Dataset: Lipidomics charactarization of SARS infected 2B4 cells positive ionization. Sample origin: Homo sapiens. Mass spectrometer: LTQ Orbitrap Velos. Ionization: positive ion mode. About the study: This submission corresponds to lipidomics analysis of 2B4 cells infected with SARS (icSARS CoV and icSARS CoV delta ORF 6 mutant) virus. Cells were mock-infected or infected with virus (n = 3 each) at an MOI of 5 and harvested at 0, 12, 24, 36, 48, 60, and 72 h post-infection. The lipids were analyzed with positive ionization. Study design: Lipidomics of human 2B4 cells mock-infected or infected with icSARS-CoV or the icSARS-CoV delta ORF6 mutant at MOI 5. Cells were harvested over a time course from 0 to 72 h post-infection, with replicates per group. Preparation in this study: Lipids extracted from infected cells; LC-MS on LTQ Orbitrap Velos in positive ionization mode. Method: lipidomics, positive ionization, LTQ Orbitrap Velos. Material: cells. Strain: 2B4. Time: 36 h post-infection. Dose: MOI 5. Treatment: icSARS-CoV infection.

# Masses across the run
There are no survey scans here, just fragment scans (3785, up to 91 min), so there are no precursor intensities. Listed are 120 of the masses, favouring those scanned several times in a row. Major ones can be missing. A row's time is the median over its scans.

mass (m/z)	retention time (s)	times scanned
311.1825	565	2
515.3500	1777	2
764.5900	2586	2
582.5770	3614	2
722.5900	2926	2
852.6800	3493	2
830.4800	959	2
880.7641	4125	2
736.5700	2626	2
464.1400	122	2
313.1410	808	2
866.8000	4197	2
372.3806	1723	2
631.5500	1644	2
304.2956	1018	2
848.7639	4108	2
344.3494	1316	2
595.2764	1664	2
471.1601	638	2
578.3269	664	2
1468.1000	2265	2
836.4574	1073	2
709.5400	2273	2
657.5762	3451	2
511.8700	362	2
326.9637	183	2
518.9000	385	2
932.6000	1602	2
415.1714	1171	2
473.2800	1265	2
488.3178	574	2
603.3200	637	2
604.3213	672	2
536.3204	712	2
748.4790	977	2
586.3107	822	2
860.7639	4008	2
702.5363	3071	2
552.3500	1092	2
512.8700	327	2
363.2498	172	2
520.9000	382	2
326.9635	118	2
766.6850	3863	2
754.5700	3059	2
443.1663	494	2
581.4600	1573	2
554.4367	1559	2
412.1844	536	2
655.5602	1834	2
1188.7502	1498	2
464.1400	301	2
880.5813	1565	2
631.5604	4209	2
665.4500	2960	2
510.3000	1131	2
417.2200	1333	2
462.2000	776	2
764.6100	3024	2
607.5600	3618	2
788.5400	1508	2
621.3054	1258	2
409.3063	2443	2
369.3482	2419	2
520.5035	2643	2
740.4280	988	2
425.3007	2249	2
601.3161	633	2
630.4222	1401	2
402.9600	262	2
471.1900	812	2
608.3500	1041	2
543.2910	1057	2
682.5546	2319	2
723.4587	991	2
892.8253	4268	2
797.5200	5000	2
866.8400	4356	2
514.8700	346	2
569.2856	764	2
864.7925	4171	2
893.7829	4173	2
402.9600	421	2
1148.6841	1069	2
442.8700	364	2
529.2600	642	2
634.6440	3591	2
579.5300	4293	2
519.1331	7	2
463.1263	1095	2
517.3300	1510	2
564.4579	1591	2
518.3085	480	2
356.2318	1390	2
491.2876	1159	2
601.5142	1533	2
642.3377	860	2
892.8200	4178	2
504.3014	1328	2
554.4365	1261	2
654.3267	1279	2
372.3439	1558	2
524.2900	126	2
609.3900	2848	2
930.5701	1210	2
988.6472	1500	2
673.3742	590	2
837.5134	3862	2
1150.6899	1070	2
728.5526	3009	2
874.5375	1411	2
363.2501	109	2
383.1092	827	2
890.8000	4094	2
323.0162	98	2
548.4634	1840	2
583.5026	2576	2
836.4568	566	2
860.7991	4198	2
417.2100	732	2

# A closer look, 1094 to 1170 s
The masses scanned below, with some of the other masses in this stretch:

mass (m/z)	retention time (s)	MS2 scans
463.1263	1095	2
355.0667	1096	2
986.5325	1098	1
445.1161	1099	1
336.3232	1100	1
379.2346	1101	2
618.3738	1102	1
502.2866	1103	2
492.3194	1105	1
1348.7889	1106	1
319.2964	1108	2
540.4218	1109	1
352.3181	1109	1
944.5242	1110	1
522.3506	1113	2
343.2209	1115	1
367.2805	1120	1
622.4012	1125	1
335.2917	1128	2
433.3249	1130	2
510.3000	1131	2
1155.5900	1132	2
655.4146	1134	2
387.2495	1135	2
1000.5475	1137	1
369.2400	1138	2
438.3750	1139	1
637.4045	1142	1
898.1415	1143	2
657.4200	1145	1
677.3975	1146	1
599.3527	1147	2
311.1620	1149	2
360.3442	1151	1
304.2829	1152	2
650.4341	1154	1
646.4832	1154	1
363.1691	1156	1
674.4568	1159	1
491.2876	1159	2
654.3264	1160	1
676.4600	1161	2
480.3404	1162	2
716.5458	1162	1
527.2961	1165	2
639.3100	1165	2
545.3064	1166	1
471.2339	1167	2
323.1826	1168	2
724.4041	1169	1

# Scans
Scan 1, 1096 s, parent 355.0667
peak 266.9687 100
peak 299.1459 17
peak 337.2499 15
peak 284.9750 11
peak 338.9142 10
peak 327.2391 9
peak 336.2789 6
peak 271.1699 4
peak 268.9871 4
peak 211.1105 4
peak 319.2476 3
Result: Reads as siloxane background ion. This scan alone may not settle the call.

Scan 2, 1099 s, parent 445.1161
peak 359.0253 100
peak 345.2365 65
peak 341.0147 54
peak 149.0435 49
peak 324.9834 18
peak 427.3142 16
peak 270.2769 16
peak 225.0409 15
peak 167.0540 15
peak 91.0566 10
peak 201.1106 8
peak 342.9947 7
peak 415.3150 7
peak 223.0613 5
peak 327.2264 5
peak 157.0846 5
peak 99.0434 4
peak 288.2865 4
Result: Reads as siloxane background ion.

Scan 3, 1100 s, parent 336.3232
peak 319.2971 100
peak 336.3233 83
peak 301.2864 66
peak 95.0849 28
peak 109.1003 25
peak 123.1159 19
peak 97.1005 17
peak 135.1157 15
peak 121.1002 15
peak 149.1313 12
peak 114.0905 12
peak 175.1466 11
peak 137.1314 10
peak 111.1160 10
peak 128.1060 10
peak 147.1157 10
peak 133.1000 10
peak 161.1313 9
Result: Tentatively the lipid FA 22:2 amide (C22H41NO, [M+H]+).
Fragment ions: 95.0849 = C7H11+ | 97.1005 = C7H13+ | 109.1003 = C8H13+ | 111.1160 = C8H15+ | 114.0905 = C6H12NO+ | 121.1002 = C9H13+ | 123.1159 = C9H15+ | 128.1060 = C7H14NO+ | 133.1000 = C10H13+ | 135.1157 = C10H15+ | 137.1314 = C10H17+ | 147.1157 = C11H15+ | 149.1313 = C11H17+ | 161.1313 = C12H17+ | 175.1466 = C13H19+ | 301.2864 = C22H37+ loss of H2O + NH3 | 319.2971 = C22H39O+ loss of NH3 | 336.3233 = C22H42NO+ precursor

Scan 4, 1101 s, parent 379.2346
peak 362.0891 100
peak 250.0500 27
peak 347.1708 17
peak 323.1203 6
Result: Best ion formula, uncertain: C24H31N2O2+. This scan alone may not settle the call. Some main peaks are unassigned, so the spectrum may be mixed.

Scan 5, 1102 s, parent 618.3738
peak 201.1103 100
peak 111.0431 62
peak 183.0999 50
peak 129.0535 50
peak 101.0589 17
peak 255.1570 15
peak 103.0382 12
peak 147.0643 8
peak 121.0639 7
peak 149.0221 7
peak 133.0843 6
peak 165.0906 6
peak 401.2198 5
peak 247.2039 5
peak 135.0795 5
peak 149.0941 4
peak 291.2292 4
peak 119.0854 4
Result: Small ions: 147.0643 C6H11O4+, 129.0535 C6H9O3+, 121.0639 C8H9O+, 111.0431 C6H7O2+, 103.0382 C4H7O3+, 101.0589 C5H9O2+.

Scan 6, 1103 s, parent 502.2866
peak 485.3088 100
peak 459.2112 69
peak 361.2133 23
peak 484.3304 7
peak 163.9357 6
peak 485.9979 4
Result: The ion is C23H46NNaO7P+. This scan alone may not settle the call. Some main peaks are unassigned, so the spectrum may be mixed.

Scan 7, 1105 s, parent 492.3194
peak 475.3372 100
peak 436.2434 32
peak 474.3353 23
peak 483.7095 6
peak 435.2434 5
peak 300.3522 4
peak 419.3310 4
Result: Best ion formula, uncertain: C28H47NO4P+. This ion alone may not settle the call. Some main peaks are unassigned, so the spectrum may be mixed.

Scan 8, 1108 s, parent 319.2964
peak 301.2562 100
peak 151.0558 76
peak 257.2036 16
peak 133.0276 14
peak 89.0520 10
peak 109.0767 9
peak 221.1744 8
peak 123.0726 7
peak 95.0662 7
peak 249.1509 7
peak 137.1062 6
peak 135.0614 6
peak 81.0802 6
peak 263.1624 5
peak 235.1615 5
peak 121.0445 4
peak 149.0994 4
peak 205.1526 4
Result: The ion is C22H39O+. This scan alone may not settle the call. Some main peaks are unassigned, so the spectrum may be mixed.

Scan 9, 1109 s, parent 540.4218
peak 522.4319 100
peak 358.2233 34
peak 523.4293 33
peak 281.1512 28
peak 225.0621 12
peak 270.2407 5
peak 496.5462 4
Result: Best ion formula, uncertain: C31H58NO6+. This scan alone may not settle the call.

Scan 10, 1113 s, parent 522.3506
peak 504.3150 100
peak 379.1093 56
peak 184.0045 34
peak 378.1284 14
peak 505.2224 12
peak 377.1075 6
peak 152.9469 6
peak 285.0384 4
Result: The ion is C26H53NO7P+. This scan alone may not settle the call. Some main peaks are unassigned, so the spectrum may be mixed.

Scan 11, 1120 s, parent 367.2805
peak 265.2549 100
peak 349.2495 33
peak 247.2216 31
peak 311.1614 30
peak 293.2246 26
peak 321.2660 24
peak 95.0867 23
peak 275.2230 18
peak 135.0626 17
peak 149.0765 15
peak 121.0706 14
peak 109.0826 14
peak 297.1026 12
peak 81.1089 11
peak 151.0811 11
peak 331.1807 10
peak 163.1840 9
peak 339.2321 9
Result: Best ion formula, uncertain: C22H39O4+. This scan alone may not settle the call.

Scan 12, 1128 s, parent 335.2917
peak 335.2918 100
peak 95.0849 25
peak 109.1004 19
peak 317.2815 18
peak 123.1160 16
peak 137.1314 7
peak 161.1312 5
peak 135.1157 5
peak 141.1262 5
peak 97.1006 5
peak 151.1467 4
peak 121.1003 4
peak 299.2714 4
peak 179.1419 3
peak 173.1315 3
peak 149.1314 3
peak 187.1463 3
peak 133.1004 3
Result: C22H39O2+; most likely C22H38O2 as [M+H]+. No structure assigned. Likely class: Fatty Acyls.
Fragment ions: 95.0849 = C7H11+ | 97.1006 = C7H13+ | 109.1004 = C8H13+ | 121.1003 = C9H13+ | 123.1160 = C9H15+ | 133.1004 = C10H13+ | 135.1157 = C10H15+ | 137.1314 = C10H17+ | 141.1262 = C9H17O+ | 149.1314 = C11H17+ | 151.1467 = C11H19+ | 161.1312 = C12H17+ | 173.1315 = C13H17+ | 179.1419 = C12H19O+ | 299.2714 = C22H35+ loss of 2 H2O | 317.2815 = C22H37O+ loss of H2O | 335.2918 = C22H39O2+ precursor

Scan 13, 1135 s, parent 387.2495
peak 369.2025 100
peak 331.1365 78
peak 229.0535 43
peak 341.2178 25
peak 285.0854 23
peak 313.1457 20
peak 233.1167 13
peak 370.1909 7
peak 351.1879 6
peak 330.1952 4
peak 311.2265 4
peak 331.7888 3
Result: Best ion formula, uncertain: C24H35O4+. This scan alone may not settle the call. Some main peaks are unassigned, so the spectrum may be mixed.

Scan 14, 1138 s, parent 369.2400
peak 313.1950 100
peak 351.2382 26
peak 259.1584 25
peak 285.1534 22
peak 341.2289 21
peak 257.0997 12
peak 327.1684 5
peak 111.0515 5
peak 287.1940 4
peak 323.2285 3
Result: The ion is C24H33O3+. This scan alone may not settle the call.

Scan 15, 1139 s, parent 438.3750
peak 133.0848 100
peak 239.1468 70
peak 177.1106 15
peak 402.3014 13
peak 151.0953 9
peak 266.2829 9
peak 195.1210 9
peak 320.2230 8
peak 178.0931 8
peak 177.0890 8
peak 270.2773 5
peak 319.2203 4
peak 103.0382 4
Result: C23H52NO6+; most likely C23H48O6 as [M+NH4]+. No structure assigned.
Candidates for C23H48O6 [M+NH4]+, with the chance of each: 2-[2-[2-[2-(2-tridecoxyethoxy)ethoxy]ethoxy]ethoxy]ethanol, CCCCCCCCCCCCCOCCOCCOCCOCCOCCO (0.13) | CCCCCCCCCCCC(C)OCCOCCOCCOCCOCCO (in silico) (0.12) | something else (0.75)
Fragment ions: 151.0953 = C6H15O4+ | 195.1210 = C8H19O5+ | 239.1468 = C10H23O6+

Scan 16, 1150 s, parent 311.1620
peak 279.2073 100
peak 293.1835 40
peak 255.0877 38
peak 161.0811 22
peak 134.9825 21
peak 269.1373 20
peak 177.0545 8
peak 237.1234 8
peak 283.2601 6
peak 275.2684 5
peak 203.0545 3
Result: The ion is C20H23O3+. This scan alone may not settle the call. Some main peaks are unassigned, so the spectrum may be mixed.

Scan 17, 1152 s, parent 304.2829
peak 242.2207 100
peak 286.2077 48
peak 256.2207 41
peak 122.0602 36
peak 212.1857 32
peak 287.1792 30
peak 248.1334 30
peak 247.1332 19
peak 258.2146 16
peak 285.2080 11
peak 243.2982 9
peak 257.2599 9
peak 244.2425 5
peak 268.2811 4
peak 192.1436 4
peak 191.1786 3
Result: Best ion formula, uncertain: C17H38NO3+. This scan alone may not settle the call. Some main peaks are unassigned, so the spectrum may be mixed.

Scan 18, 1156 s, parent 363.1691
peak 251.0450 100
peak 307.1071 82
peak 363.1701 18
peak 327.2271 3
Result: C20H28O4P+; most likely C20H27O4P as [M+H]+. No structure assigned. Likely class: Organic phosphoric acids and derivatives.
Candidates for C20H27O4P [M+H]+, with the chance of each: bis(4-tert-butylphenyl) hydrogen phosphate, CC(C)(C)c1ccc(OP(=O)(O)Oc2ccc(C(C)(C)C)cc2)cc1 (0.28) | bis(2-tert-butylphenyl) hydrogen phosphate, CC(C)(C)c1ccccc1OP(=O)(O)Oc1ccccc1C(C)(C)C (0.08) | something else (0.64)
Fragment ions: 251.0450 = C12H12O4P+ | 307.1071 = C16H20O4P+ loss of C4H8 | 363.1701 = C20H28O4P+ precursor

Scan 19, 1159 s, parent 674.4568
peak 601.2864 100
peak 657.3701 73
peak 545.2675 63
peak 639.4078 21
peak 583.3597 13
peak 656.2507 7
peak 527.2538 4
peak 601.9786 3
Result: Best ion formula, uncertain: C39H64NO8+. This scan alone may not settle the call. Some main peaks are unassigned, so the spectrum may be mixed.

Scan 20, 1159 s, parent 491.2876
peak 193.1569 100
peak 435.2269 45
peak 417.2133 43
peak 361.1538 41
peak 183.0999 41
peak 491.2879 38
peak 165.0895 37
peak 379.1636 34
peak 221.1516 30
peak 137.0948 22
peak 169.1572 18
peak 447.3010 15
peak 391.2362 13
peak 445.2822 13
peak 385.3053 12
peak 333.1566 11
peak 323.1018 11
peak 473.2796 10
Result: Neutral losses: CH2O2 to 445.2822, C4H8 to 435.2269. Small ions: 169.1572 C11H21O+, 137.0948 C9H13O+.

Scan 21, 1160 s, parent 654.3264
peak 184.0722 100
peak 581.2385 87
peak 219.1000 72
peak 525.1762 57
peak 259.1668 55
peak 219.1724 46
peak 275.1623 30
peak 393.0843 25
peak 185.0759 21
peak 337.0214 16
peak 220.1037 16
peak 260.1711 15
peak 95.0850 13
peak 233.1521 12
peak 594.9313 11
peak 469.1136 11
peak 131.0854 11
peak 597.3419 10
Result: Best ion formula, uncertain: C33H54NO8P2+. This scan alone may not settle the call.
Fragment ions: 95.0850 = C7H11+ | 131.0854 = C10H11+ | 184.0722 = C5H15NO4P+ | 219.1000 = C13H15O3+ | 219.1724 = C15H23O+ | 233.1521 = C15H21O2+ | 259.1668 = C17H23O2+ | 275.1623 = C17H23O3+ | 337.0214 = C11H15O8P2+ | 393.0843 = C15H23O8P2+ | 469.1136 = C21H27O8P2+ | 525.1762 = C25H35O8P2+ | 581.2385 = C29H43O8P2+ loss of C4H11N

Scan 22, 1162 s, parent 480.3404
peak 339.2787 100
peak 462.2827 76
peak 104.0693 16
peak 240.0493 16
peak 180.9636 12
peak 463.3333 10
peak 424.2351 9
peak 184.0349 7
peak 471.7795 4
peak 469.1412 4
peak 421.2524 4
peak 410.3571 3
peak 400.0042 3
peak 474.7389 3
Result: Best ion formula, uncertain: C24H51NO6P+.
Fragment ions: 104.0693 = C4H10NO2+ | 184.0349 = C4H11NO5P+

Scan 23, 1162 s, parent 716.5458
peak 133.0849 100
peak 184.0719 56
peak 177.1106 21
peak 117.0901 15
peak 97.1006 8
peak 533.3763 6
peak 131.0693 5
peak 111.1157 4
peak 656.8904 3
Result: Small ions: 133.0849 C6H13O3+, 117.0901 C6H13O2+, 97.1006 C7H13+. Possible markers: 133.0849 (polyethylene glycol unit).

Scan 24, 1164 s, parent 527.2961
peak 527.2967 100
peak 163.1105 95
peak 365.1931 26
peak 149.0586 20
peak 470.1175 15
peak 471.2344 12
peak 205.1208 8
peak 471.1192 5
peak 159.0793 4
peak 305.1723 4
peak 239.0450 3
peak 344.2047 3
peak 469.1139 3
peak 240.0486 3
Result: C31H43O7+; most likely C31H42O7 as [M+H]+. No structure assigned.
Candidates, with the chance of each: CC(C)(C)c1cc(CCC(=O)OCC2(COC(=O)CCc3ccc(O)c(C(C)(C)C)c3)COC2)ccc1O as [M+H]+ (in silico) (0.17) | CC(C)(C)c1cc(CCC(=O)OCC(CO)(CO)COC(=O)CCc2ccc(O)c(C(C)(C)C)c2)ccc1O as [M+H-H2O]+ (0.10) | something else (0.73)
Fragment ions: 149.0586 = C9H9O2+ | 159.0793 = C11H11O+ | 163.1105 = C11H15O+ | 205.1208 = C13H17O2+ | 305.1723 = C18H25O4+ | 365.1931 = C20H29O6+ | 471.2344 = C27H35O7+ loss of C4H8 | 527.2967 = C31H43O7+ precursor

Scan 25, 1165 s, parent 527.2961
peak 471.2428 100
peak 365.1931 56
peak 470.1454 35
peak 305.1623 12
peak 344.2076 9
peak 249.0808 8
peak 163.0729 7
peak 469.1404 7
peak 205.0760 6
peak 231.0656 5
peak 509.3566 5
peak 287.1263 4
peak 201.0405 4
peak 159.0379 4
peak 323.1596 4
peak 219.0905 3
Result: Best ion formula, uncertain: C31H43O7+. This scan alone may not settle the call.

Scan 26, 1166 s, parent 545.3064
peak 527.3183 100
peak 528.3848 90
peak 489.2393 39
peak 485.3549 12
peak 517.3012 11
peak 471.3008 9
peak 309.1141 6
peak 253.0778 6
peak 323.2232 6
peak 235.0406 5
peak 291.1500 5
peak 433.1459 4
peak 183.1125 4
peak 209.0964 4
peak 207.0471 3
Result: Best ion formula, uncertain: C31H45O8+. This ion alone may not settle the call. Some main peaks are unassigned, so the spectrum may be mixed.

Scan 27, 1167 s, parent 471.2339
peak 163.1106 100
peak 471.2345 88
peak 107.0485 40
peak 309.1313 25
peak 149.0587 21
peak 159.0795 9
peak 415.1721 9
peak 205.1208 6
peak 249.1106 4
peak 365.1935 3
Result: C27H35O7+; most likely C27H34O7 as [M+H]+. No structure assigned.
Candidates for C27H34O7 [M+H]+, with the chance of each: CC(C)(C)c1cc(CCC(=O)OCC2(COC(=O)CCc3ccc(O)cc3)COC2)ccc1O (in silico) (0.17) | something else (0.83)
Fragment ions: 107.0485 = C7H7O+ | 149.0587 = C9H9O2+ | 159.0795 = C11H11O+ | 163.1106 = C11H15O+ | 205.1208 = C13H17O2+ | 309.1313 = C16H21O6+ | 415.1721 = C23H27O7+ loss of C4H8 | 471.2345 = C27H35O7+ precursor

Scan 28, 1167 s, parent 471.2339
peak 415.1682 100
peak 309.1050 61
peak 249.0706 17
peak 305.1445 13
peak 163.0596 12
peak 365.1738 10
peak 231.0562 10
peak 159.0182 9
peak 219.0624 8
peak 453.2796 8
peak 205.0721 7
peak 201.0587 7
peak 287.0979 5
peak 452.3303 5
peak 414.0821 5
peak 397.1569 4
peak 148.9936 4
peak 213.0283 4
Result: The ion is C27H35O7+. This scan alone may not settle the call. Some main peaks are unassigned, so the spectrum may be mixed.

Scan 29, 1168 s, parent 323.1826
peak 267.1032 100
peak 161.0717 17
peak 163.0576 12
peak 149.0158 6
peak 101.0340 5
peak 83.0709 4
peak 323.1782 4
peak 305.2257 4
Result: Best ion formula, uncertain: C18H27O5+. This scan alone may not settle the call. Some main peaks are unassigned, so the spectrum may be mixed.

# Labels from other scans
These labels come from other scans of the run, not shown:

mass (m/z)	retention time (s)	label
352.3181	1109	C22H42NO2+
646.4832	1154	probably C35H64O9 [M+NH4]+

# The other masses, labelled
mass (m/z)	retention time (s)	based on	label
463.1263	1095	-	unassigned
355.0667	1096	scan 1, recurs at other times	probably a siloxane background ion (perhaps background, or a peak's tail)
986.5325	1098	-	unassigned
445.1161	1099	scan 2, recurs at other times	probably a siloxane background ion (perhaps background, or a peak's tail)
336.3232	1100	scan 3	tentatively FA 22:2 amide, C22H41NO [M+H]+, usually a lab contaminant
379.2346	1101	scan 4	tentatively C24H31N2O2+ (the spectrum may be mixed)
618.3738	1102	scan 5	unassigned
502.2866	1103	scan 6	probably C23H46NNaO7P+ (the spectrum may be mixed)
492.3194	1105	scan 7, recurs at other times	tentatively C28H47NO4P+ (the spectrum may be mixed) (perhaps background, or a peak's tail)
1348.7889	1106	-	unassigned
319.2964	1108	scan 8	probably C22H39O+ (the spectrum may be mixed)
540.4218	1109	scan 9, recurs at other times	tentatively C31H58NO6+ (perhaps background, or a peak's tail)
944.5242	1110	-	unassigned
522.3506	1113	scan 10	probably C26H53NO7P+ (the spectrum may be mixed)
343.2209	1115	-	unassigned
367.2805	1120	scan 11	tentatively C22H39O4+
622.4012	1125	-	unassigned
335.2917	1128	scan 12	probably C22H38O2 [M+H]+
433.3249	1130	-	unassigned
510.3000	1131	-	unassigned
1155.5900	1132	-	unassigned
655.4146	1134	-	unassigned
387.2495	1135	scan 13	tentatively C24H35O4+ (the spectrum may be mixed)
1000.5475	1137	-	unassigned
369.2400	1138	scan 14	probably C24H33O3+
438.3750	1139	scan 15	probably C23H48O6 [M+NH4]+
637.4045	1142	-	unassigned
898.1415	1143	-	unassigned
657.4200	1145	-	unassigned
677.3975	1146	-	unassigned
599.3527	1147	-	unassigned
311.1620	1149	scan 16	probably C20H23O3+ (the spectrum may be mixed)
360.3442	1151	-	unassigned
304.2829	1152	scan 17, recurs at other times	tentatively C17H38NO3+ (the spectrum may be mixed) (perhaps background, or a peak's tail)
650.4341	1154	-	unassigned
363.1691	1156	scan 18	probably C20H27O4P [M+H]+
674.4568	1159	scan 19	tentatively C39H64NO8+ (the spectrum may be mixed)
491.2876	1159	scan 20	unassigned
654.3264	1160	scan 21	tentatively C33H54NO8P2+
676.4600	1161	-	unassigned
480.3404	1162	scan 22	tentatively C24H51NO6P+
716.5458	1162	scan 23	unassigned
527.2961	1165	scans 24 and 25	probably C31H42O7 [M+H]+
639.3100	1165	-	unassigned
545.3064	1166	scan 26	tentatively C31H45O8+ (the spectrum may be mixed)
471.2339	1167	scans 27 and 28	probably C27H34O7 [M+H]+
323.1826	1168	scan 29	tentatively C18H27O5+ (the spectrum may be mixed)
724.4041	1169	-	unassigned